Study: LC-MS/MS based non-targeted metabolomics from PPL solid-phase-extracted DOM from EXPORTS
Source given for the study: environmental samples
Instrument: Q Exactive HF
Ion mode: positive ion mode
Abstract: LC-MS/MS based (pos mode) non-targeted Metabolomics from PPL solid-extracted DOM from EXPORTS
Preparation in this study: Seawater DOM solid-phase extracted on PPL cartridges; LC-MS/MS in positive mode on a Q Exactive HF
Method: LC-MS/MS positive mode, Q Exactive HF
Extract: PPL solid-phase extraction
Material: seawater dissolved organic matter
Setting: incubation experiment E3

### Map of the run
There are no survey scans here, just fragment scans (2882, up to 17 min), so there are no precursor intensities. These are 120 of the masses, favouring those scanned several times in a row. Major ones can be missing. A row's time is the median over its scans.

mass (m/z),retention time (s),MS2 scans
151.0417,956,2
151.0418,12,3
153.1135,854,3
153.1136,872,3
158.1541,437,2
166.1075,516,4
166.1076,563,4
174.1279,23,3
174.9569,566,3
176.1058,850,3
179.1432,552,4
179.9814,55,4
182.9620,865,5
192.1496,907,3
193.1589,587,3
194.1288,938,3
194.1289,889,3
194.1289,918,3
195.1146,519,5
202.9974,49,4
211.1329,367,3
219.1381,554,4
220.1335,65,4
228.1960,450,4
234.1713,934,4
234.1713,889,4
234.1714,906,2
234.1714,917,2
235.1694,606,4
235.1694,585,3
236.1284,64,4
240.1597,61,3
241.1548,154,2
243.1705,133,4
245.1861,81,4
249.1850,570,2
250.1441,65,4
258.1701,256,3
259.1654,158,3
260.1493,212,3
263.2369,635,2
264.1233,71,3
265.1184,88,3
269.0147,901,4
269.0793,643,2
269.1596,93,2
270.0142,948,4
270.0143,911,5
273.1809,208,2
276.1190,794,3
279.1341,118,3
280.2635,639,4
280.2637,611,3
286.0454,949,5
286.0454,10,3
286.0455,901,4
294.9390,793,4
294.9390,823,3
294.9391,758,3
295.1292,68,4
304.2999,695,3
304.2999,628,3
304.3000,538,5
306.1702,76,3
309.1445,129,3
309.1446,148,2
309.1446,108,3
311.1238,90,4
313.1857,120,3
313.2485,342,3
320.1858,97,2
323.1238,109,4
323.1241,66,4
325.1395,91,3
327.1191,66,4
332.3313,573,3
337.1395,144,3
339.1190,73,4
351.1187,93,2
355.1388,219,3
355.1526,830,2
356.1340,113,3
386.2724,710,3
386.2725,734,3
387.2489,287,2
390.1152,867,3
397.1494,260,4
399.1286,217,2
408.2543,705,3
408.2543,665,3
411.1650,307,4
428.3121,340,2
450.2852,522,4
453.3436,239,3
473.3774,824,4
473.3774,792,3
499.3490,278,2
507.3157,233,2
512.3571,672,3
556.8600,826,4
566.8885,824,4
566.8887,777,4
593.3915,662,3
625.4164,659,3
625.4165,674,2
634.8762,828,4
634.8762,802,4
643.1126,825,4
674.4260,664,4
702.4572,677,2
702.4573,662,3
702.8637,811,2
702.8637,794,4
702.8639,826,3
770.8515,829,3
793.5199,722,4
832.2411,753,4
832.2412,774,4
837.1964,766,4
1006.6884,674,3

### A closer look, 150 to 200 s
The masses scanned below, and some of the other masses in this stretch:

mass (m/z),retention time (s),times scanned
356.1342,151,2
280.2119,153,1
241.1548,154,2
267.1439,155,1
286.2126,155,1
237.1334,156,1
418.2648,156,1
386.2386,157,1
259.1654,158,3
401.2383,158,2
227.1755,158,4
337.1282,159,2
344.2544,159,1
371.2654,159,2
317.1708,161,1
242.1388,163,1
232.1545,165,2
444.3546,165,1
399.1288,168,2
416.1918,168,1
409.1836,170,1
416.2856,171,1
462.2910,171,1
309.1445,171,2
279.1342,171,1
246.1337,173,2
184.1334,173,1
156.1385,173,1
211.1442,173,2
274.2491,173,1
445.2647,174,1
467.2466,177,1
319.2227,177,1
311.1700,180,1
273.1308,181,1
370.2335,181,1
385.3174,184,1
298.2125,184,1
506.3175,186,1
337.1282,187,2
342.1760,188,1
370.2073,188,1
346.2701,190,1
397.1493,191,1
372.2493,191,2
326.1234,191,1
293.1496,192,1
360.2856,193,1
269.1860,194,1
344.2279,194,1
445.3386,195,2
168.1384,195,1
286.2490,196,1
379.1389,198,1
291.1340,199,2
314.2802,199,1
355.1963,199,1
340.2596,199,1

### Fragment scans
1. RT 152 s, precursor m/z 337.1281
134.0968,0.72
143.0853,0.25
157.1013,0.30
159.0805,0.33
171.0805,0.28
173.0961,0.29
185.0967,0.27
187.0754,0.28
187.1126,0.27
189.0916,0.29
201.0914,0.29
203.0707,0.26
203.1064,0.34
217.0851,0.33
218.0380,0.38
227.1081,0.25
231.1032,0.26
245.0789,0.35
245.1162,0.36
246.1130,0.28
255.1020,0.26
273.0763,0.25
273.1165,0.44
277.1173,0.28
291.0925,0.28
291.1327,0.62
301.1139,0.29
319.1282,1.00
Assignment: Best ion formula, uncertain: C17H21O7+. A better scan would help confirm this. (p = 0.82).
Ranked candidates for C17H20O7 [M+H]+:
- 3-epi-Dihydroscandenolide, CC(=O)OC1CC2OC2(C)CC2OC(=O)C(C)C2C2C=C1C(=O)O2 0.14
- none of these 0.86
Annotated peaks:
- m/z 143.0853 C11H11+
- m/z 157.1013 C12H13+
- m/z 159.0805 C11H11O+
- m/z 171.0805 C12H11O+
- m/z 173.0961 C12H13O+
- m/z 185.0967 C13H13O+
- m/z 187.0754 C12H11O2+
- m/z 187.1126 C13H15O+
- m/z 189.0916 C12H13O2+
- m/z 201.0914 C13H13O2+
- m/z 203.0707 C12H11O3+
- m/z 227.1081 C15H15O2+
- m/z 231.1032 C14H15O3+
- m/z 255.1020 C16H15O3+
- m/z 273.0763 C15H13O5+

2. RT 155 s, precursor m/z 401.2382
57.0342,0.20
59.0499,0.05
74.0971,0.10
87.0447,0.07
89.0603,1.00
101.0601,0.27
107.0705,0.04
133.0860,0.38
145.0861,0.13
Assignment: C17H37O10+; most likely C17H36O10 as [M+H]+. No structure assigned. (p = 0.99).
Ranked candidates for C17H36O10 [M+H]+:
- OCCOCCOCCOCCOCC(O)COCCOCCOCCO (in silico) 0.08
- OCCOCCOCCOCCOCC(CO)OCCOCCOCCO (in silico) 0.03
- none of these 0.89
Annotated peaks:
- m/z 57.0342 C3H5O+
- m/z 59.0499 C3H7O+
- m/z 87.0447 C4H7O2+
- m/z 89.0603 C4H9O2+
- m/z 101.0601 C5H9O2+
- m/z 133.0860 C6H13O3+
- m/z 145.0861 C7H13O3+

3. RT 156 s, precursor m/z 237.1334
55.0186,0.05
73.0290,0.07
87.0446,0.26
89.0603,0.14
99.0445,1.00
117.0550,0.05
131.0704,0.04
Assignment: C10H21O6+; most likely C10H20O6 as [M+H]+. No structure assigned. (p = 0.98).
Ranked candidates for C10H20O6 [M+H]+:
- methyl 3-[2-[2-(2-hydroxyethoxy)ethoxy]ethoxy]propanoate, COC(=O)CCOCCOCCOCCO 0.07
- COCCOC(=O)CCOCCOCCO (in silico) 0.04
- none of these 0.89
Annotated peaks:
- m/z 55.0186 C3H3O+
- m/z 73.0290 C3H5O2+
- m/z 87.0446 C4H7O2+
- m/z 89.0603 C4H9O2+
- m/z 99.0445 C5H7O2+
- m/z 117.0550 C5H9O3+
- m/z 131.0704 C6H11O3+

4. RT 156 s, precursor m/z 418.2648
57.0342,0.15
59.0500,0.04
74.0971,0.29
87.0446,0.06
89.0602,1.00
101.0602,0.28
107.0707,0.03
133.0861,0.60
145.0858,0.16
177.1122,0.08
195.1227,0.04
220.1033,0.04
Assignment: Elutes with scan 2, and the two masses fit one molecule, C17H36O10, as [M+H]+ there and [M+NH4]+ here. That would make the ion C17H40NO10+.
Annotated peaks:
- m/z 57.0342 C3H5O+
- m/z 59.0500 C3H7O+
- m/z 87.0446 C4H7O2+
- m/z 89.0602 C4H9O2+
- m/z 101.0602 C5H9O2+
- m/z 133.0861 C6H13O3+
- m/z 145.0858 C7H13O3+
- m/z 177.1122 C8H17O4+

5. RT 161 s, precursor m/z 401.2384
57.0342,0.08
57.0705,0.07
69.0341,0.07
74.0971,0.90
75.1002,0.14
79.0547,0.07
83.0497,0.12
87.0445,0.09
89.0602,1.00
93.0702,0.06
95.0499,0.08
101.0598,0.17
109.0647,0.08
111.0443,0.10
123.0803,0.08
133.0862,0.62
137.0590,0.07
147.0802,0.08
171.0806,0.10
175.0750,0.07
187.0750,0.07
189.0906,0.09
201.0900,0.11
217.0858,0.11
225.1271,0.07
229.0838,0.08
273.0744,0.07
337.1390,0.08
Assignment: C17H37O10+; most likely C17H36O10 as [M+H]+. No structure assigned. A better scan would help confirm this. (p = 0.92).
Ranked candidates for C17H36O10 [M+H]+:
- OCCOCCOCCOCCOCC(O)COCCOCCOCCO (in silico) 0.07
- OCCOCCOCCOCCOCC(CO)OCCOCCOCCO (in silico) 0.03
- none of these 0.90
Annotated peaks:
- m/z 57.0342 C3H5O+
- m/z 57.0705 C4H9+
- m/z 69.0341 C4H5O+
- m/z 79.0547 C6H7+
- m/z 83.0497 C5H7O+
- m/z 87.0445 C4H7O2+
- m/z 89.0602 C4H9O2+
- m/z 93.0702 C7H9+
- m/z 95.0499 C6H7O+
- m/z 101.0598 C5H9O2+
- m/z 109.0647 C7H9O+
- m/z 111.0443 C6H7O2+
- m/z 123.0803 C8H11O+
- m/z 133.0862 C6H13O3+
- m/z 147.0802 C10H11O+
- m/z 171.0806 C12H11O+
- m/z 187.0750 C12H11O2+
- m/z 217.0858 C13H13O3+

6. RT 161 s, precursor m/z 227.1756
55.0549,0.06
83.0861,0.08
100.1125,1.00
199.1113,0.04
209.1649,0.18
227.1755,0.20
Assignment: Tentatively 1,8-diazacyclotetradecane-2,7-dione, O=C1CCCCC(=O)NCCCCCCN1 (C12H22N2O2, [M+H]+). (p = 0.61).
Ranked candidates for C12H22N2O2 [M+H]+:
- 1,8-diazacyclotetradecane-2,7-dione, O=C1CCCCC(=O)NCCCCCCN1 0.61
- none of these 0.39
Annotated peaks:
- m/z 55.0549 C4H7+
- m/z 83.0861 C6H11+
- m/z 100.1125 C6H14N+
- m/z 209.1649 C12H21N2O+ (H2O lost)
- m/z 227.1755 precursor

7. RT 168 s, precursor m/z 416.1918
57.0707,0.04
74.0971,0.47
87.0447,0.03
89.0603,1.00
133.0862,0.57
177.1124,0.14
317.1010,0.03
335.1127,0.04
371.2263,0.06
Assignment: Best ion formula, uncertain: C19H30NO9+. This spectrum alone may not be enough to confirm it. (p = 0.52).
Annotated peaks:
- m/z 89.0603 C4H9O2+
- m/z 133.0862 C6H13O3+
- m/z 177.1124 C8H17O4+

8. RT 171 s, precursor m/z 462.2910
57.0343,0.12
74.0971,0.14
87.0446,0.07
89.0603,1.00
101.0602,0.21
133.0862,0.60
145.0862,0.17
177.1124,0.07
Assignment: C19H44NO11+; most likely C19H40O11 as [M+NH4]+. No structure assigned. (p = 0.99).
Ranked candidates for C19H40O11 [M+NH4]+:
- OCCOCCOCCOCCOCC(O)COCCOCCOCCOCCO (in silico) 0.06
- OCCOCCOCCOCCOCCOCC(O)COCCOCCOCCO (in silico) 0.05
- none of these 0.89
Annotated peaks:
- m/z 57.0343 C3H5O+
- m/z 87.0446 C4H7O2+
- m/z 89.0603 C4H9O2+
- m/z 101.0602 C5H9O2+
- m/z 133.0862 C6H13O3+
- m/z 145.0862 C7H13O3+
- m/z 177.1124 C8H17O4+

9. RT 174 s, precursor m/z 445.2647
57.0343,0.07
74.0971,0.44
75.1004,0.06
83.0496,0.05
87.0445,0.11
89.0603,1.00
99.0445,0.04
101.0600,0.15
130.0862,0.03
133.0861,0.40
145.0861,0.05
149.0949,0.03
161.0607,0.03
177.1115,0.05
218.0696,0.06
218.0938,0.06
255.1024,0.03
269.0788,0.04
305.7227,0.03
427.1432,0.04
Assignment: Appears at about the same time as scan 8, and together they fit one molecule, C19H40O11, as [M+NH4]+ there and [M+H]+ here. The ion is then C19H41O11+.
Annotated peaks:
- m/z 57.0343 C3H5O+
- m/z 83.0496 C5H7O+
- m/z 87.0445 C4H7O2+
- m/z 89.0603 C4H9O2+
- m/z 101.0600 C5H9O2+
- m/z 133.0861 C6H13O3+
- m/z 145.0861 C7H13O3+

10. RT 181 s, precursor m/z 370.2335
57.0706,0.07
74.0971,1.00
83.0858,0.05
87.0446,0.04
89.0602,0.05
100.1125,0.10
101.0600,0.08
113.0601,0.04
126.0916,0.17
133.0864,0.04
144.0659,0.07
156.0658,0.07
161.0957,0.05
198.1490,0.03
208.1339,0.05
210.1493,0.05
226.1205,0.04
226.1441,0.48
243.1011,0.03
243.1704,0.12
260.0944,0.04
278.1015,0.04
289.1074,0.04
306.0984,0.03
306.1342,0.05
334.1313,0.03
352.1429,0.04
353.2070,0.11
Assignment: Best ion formula, uncertain: C18H32N3O5+. (p = 0.84).
Annotated peaks:
- m/z 57.0706 C4H9+
- m/z 74.0971 C4H12N+
- m/z 83.0858 C6H11+
- m/z 100.1125 C6H14N+
- m/z 101.0600 C5H9O2+
- m/z 113.0601 C6H9O2+
- m/z 126.0916 C7H12NO+
- m/z 144.0659 C6H10NO3+
- m/z 156.0658 C7H10NO3+
- m/z 208.1339 C12H18NO2+
- m/z 210.1493 C12H20NO2+
- m/z 226.1441 C12H20NO3+
- m/z 243.1704 C12H23N2O3+

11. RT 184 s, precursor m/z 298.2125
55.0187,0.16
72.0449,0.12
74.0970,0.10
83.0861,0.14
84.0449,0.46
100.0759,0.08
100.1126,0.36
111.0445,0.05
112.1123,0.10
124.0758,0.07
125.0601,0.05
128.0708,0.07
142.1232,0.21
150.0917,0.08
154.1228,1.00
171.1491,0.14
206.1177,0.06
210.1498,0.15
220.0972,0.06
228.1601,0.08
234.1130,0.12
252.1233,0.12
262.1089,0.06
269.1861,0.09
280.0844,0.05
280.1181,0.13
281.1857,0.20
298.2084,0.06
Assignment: C15H28N3O3+; most likely C15H27N3O3 as [M+H]+. No structure assigned. (p = 0.85).
Annotated peaks:
- m/z 55.0187 C3H3O+
- m/z 72.0449 C3H6NO+
- m/z 74.0970 C4H12N+
- m/z 83.0861 C6H11+
- m/z 84.0449 C4H6NO+
- m/z 100.0759 C5H10NO+
- m/z 100.1126 C6H14N+
- m/z 111.0445 C6H7O2+
- m/z 112.1123 C7H14N+
- m/z 124.0758 C7H10NO+
- m/z 125.0601 C7H9O2+
- m/z 128.0708 C6H10NO2+
- m/z 142.1232 C8H16NO+
- m/z 150.0917 C9H12NO+
- m/z 154.1228 C9H16NO+
- m/z 171.1491 C9H19N2O+
- m/z 206.1177 C12H16NO2+
- m/z 210.1498 C12H20NO2+ (C3H8N2O lost)
- m/z 228.1601 C12H22NO3+ (C3H6N2 lost)
- m/z 269.1861 C14H25N2O3+ (CH3N lost)

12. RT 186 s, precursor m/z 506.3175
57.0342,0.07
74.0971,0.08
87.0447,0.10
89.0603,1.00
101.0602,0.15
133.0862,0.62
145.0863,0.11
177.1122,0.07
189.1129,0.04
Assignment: C21H48NO12+; most likely C21H44O12 as [M+NH4]+. No structure assigned. (p = 0.98).
Ranked candidates for C21H44O12 [M+NH4]+:
- OCCOCCOCCOCCOCCOCC(O)COCCOCCOCCOCCO (in silico) 0.06
- OCCOCCOCCOCCOCCOCCOCC(O)COCCOCCOCCO (in silico) 0.06
- none of these 0.88
Annotated peaks:
- m/z 57.0342 C3H5O+
- m/z 87.0447 C4H7O2+
- m/z 89.0603 C4H9O2+
- m/z 101.0602 C5H9O2+
- m/z 133.0862 C6H13O3+
- m/z 145.0863 C7H13O3+
- m/z 177.1122 C8H17O4+

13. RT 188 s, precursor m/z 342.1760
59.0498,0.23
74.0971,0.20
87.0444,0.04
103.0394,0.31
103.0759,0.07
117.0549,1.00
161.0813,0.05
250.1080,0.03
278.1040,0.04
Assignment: Appears at about the same time as scan 11, and together they fit one molecule, C15H27N3O3, as [M+H]+ there and [M+2Na-H]+ here. Without that clue: The ion is C13H28NO9+. (p = 0.99).
Annotated peaks:
- m/z 59.0498 C3H7O+
- m/z 103.0394 C4H7O3+
- m/z 103.0759 C5H11O2+
- m/z 117.0549 C5H9O3+
- m/z 161.0813 C7H13O4+

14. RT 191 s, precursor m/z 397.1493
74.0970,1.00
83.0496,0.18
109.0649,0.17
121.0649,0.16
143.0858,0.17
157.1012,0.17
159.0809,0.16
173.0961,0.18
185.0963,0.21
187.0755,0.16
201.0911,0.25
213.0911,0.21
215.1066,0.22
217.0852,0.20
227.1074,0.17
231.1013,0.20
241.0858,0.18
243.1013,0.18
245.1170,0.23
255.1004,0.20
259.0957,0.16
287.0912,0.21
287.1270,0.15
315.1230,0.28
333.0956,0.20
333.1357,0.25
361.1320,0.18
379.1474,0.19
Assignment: C19H25O9+; most likely C19H24O9 as [M+H]+. No structure assigned. (p = 0.86).
Annotated peaks:
- m/z 83.0496 C5H7O+
- m/z 109.0649 C7H9O+
- m/z 121.0649 C8H9O+
- m/z 143.0858 C11H11+
- m/z 157.1012 C12H13+
- m/z 159.0809 C11H11O+
- m/z 173.0961 C12H13O+
- m/z 185.0963 C13H13O+
- m/z 187.0755 C12H11O2+
- m/z 201.0911 C13H13O2+
- m/z 213.0911 C14H13O2+
- m/z 215.1066 C14H15O2+
- m/z 227.1074 C15H15O2+
- m/z 315.1230 C18H19O5+

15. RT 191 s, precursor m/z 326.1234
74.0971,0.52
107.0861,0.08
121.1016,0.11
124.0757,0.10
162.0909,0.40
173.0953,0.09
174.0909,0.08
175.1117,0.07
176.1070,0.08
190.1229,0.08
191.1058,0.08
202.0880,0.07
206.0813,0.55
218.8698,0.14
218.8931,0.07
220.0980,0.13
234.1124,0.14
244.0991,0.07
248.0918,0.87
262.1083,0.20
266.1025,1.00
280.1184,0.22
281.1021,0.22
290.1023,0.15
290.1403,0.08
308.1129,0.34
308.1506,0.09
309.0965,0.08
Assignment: C15H20NO7+; most likely C15H19NO7 as [M+H]+. No structure assigned. (p = 0.85).
Annotated peaks:
- m/z 74.0971 C4H12N+
- m/z 107.0861 C8H11+
- m/z 121.1016 C9H13+
- m/z 124.0757 C7H10NO+
- m/z 175.1117 C12H15O+
- m/z 176.1070 C11H14NO+
- m/z 190.1229 C12H16NO+
- m/z 202.0880 C12H12NO2+
- m/z 206.0813 C11H12NO3+
- m/z 220.0980 C12H14NO3+
- m/z 234.1124 C13H16NO3+ (C2H4O4 lost)
- m/z 248.0918 C13H14NO4+ (C2H6O3 lost)
- m/z 262.1083 C14H16NO4+ (CH2O2 + H2O lost)
- m/z 266.1025 C13H16NO5+ (C2H4O2 lost)
- m/z 280.1184 C14H18NO5+ (CH2O2 lost)
- m/z 281.1021 C14H17O6+ (CH3NO lost)

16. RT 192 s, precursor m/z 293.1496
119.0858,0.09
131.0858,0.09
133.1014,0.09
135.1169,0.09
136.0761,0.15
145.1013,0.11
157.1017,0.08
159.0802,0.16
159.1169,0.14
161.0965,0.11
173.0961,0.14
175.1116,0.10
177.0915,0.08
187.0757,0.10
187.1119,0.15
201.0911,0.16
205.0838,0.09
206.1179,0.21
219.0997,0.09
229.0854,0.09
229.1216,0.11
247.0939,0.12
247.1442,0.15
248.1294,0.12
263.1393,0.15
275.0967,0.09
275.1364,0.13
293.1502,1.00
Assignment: Best ion formula, uncertain: C15H21N2O4+. A better scan would help confirm this. (p = 0.82).
Annotated peaks:
- m/z 119.0858 C9H11+
- m/z 131.0858 C10H11+
- m/z 133.1014 C10H13+
- m/z 135.1169 C10H15+
- m/z 136.0761 C8H10NO+
- m/z 145.1013 C11H13+
- m/z 157.1017 C12H13+
- m/z 159.0802 C11H11O+
- m/z 159.1169 C12H15+
- m/z 161.0965 C11H13O+
- m/z 173.0961 C12H13O+
- m/z 175.1116 C12H15O+
- m/z 177.0915 C11H13O2+
- m/z 187.0757 C12H11O2+
- m/z 187.1119 C13H15O+
- m/z 201.0911 C13H13O2+ (C2H8N2O2 lost)
- m/z 206.1179 C12H16NO2+ (C3H5NO2 lost)
- m/z 247.1442 C14H19N2O2+ (CH2O2 lost)
- m/z 248.1294 C14H18NO3+ (CH3NO lost)
- m/z 263.1393 C14H19N2O3+ (CH2O lost)
- m/z 293.1502 precursor

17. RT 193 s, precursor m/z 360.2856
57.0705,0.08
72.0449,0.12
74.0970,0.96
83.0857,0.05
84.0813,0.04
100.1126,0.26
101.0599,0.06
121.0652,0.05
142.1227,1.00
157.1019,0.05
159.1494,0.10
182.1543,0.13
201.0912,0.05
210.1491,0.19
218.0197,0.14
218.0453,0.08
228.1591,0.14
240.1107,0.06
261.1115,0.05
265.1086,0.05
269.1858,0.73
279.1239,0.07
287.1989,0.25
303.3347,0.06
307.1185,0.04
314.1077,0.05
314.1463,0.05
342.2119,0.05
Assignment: C18H38N3O4+; most likely C18H34N2O4 as [M+NH4]+. No structure assigned. A better scan would help confirm this. (p = 0.82).
Annotated peaks:
- m/z 57.0705 C4H9+
- m/z 72.0449 C3H6NO+
- m/z 74.0970 C4H12N+
- m/z 83.0857 C6H11+
- m/z 84.0813 C5H10N+
- m/z 100.1126 C6H14N+
- m/z 101.0599 C5H9O2+
- m/z 121.0652 C8H9O+
- m/z 142.1227 C8H16NO+
- m/z 157.1019 C12H13+
- m/z 159.1494 C8H19N2O+
- m/z 182.1543 C11H20NO+

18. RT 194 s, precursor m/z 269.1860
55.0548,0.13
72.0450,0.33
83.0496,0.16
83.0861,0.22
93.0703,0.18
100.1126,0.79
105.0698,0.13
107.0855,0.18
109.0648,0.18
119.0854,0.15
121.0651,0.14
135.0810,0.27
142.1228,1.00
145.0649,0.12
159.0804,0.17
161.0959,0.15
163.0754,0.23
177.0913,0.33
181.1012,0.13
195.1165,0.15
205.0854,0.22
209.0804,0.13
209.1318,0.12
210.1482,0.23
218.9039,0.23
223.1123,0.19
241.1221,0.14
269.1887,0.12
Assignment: Best ion formula, uncertain: C14H25N2O3+. (p = 0.75).
Annotated peaks:
- m/z 55.0548 C4H7+
- m/z 72.0450 C3H6NO+
- m/z 83.0496 C5H7O+
- m/z 83.0861 C6H11+
- m/z 93.0703 C7H9+
- m/z 100.1126 C6H14N+
- m/z 105.0698 C8H9+
- m/z 107.0855 C8H11+
- m/z 109.0648 C7H9O+
- m/z 119.0854 C9H11+
- m/z 121.0651 C8H9O+
- m/z 135.0810 C9H11O+
- m/z 142.1228 C8H16NO+
- m/z 145.0649 C10H9O+
- m/z 159.0804 C11H11O+
- m/z 161.0959 C11H13O+
- m/z 177.0913 C11H13O2+
- m/z 269.1887 precursor

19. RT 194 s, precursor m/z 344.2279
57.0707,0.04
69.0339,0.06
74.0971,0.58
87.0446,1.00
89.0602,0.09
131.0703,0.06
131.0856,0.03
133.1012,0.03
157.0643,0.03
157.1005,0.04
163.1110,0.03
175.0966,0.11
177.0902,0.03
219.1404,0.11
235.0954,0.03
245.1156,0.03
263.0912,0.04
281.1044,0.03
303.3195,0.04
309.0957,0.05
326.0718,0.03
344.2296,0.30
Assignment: Best ion formula, uncertain: C14H34NO8+. (p = 0.65).
Annotated peaks:
- m/z 69.0339 C4H5O+
- m/z 87.0446 C4H7O2+
- m/z 89.0602 C4H9O2+
- m/z 131.0703 C6H11O3+
- m/z 175.0966 C8H15O4+
- m/z 344.2296 precursor

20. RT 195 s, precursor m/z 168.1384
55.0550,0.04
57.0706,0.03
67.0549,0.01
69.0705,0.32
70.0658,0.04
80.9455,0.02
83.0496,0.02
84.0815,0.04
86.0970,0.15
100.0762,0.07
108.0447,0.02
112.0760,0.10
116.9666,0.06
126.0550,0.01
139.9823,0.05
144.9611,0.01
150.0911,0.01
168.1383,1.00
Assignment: The ion is C10H18NO+. (p = 1.00).
Annotated peaks:
- m/z 55.0550 C4H7+
- m/z 57.0706 C4H9+
- m/z 69.0705 C5H9+ (C5H9NO lost)
- m/z 70.0658 C4H8N+ (C6H10O lost)
- m/z 83.0496 C5H7O+ (C5H11N lost)
- m/z 84.0815 C5H10N+ (C5H8O lost)
- m/z 86.0970 C5H12N+ (C5H6O lost)
- m/z 100.0762 C5H10NO+ (C5H8 lost)
- m/z 112.0760 C6H10NO+ (C4H8 lost)
- m/z 168.1383 precursor

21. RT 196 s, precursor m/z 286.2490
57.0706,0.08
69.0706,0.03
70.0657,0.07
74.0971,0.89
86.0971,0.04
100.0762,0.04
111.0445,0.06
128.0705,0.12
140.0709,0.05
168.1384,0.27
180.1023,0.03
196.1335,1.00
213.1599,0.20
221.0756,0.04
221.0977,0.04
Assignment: By mass alone: 168.1384 C10H18NO+, 74.0971 C4H12N+, 70.0657 C4H8N+. Tentative formulas, best first: C15H32N3O2+, score 0.27.

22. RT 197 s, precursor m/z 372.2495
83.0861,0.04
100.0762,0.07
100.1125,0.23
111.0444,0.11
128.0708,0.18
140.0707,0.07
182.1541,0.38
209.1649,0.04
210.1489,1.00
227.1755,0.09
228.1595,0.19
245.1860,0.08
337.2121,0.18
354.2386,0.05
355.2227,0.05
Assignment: C18H34N3O5+; most likely C18H33N3O5 as [M+H]+. No structure assigned. (p = 0.76). Class: Fatty Acyls.
Annotated peaks:
- m/z 83.0861 C6H11+
- m/z 100.0762 C5H10NO+
- m/z 100.1125 C6H14N+
- m/z 111.0444 C6H7O2+
- m/z 128.0708 C6H10NO2+
- m/z 140.0707 C7H10NO2+
- m/z 182.1541 C11H20NO+
- m/z 209.1649 C12H21N2O+
- m/z 210.1489 C12H20NO2+
- m/z 227.1755 C12H23N2O2+
- m/z 228.1595 C12H22NO3+
- m/z 245.1860 C12H25N2O3+

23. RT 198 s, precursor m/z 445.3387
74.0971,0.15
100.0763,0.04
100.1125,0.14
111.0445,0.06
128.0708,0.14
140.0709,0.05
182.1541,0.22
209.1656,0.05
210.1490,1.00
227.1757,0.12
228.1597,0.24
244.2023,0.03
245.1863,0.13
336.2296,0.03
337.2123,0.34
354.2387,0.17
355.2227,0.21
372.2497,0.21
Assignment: By mass alone: 128.0708 C6H10NO2+, 111.0445 C6H7O2+, 100.1125 C6H14N+, 74.0971 C4H12N+.

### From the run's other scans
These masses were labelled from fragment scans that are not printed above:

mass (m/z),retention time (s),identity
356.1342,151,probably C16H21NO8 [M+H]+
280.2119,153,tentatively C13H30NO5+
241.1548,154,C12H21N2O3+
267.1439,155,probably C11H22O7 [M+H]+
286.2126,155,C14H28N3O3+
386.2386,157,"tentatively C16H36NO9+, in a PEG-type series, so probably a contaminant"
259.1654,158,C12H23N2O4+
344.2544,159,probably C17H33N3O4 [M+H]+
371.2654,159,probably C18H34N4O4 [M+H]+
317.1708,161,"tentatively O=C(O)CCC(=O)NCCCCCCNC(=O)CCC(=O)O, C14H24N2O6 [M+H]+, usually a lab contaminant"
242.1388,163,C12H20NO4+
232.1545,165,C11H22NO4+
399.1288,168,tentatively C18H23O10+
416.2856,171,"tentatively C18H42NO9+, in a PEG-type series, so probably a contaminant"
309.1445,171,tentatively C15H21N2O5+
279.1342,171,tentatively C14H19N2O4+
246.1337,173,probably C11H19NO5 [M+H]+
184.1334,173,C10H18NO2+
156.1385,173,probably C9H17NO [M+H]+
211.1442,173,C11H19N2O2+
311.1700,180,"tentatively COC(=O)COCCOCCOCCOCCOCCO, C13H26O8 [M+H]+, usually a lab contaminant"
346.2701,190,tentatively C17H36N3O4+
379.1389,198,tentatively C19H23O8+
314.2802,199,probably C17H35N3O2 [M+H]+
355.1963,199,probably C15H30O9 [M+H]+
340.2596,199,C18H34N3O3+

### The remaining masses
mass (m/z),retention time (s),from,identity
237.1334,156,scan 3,probably C10H20O6 [M+H]+
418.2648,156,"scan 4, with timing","probably [M+NH4]+ of the molecule that gives 401.2383 (C17H36O10), in a PEG-type series, so probably a contaminant"
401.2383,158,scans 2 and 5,"probably C17H36O10 [M+H]+, in a PEG-type series, so probably a contaminant"
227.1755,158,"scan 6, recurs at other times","tentatively 1,8-diazacyclotetradecane-2,7-dione, C12H22N2O2 [M+H]+, usually a lab contaminant (perhaps background, or a peak's tail)"
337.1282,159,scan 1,tentatively C17H21O7+
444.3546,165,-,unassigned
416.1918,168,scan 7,tentatively C19H30NO9+
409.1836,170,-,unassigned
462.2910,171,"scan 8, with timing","probably [M+NH4]+ of the molecule that gives 445.2647 (C19H40O11), in a PEG-type series, so probably a contaminant"
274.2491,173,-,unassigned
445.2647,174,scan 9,"probably C19H40O11 [M+H]+, in a PEG-type series, so probably a contaminant"
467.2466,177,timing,"probably [M+Na]+ of the molecule that gives 445.2647 (C19H40O11), in a PEG-type series, so probably a contaminant"
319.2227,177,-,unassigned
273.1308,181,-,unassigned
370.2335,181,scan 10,tentatively C18H32N3O5+
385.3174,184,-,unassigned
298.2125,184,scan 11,probably C15H27N3O3 [M+H]+
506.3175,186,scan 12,"probably C21H44O12 [M+NH4]+, in a PEG-type series, so probably a contaminant"
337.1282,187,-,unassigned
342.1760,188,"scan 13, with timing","C13H28NO9+, though it may just be [M+2Na-H]+ of the molecule that gives 298.2125 (C15H27N3O3)"
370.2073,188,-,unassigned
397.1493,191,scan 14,probably C19H24O9 [M+H]+
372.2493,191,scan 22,probably C18H33N3O5 [M+H]+
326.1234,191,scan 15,probably C15H19NO7 [M+H]+
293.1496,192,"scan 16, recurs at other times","tentatively C15H21N2O4+ (perhaps background, or a peak's tail)"
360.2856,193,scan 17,probably C18H34N2O4 [M+NH4]+
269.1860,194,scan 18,tentatively C14H25N2O3+
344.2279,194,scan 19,tentatively C14H34NO8+
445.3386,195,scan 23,unassigned
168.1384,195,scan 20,C10H18NO+
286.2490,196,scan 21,unassigned
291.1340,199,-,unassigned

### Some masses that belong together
- At 158 s, 2 masses probably come from one molecule, C17H36O10, in a PEG-type series, so probably a contaminant: 401.2383 [M+H]+ and 418.2648 [M+NH4]+.
- At 174 s, 3 masses probably come from one molecule, C19H40O11, in a PEG-type series, so probably a contaminant: 445.2647 [M+H]+, 467.2466 [M+Na]+ and 462.2910 [M+NH4]+.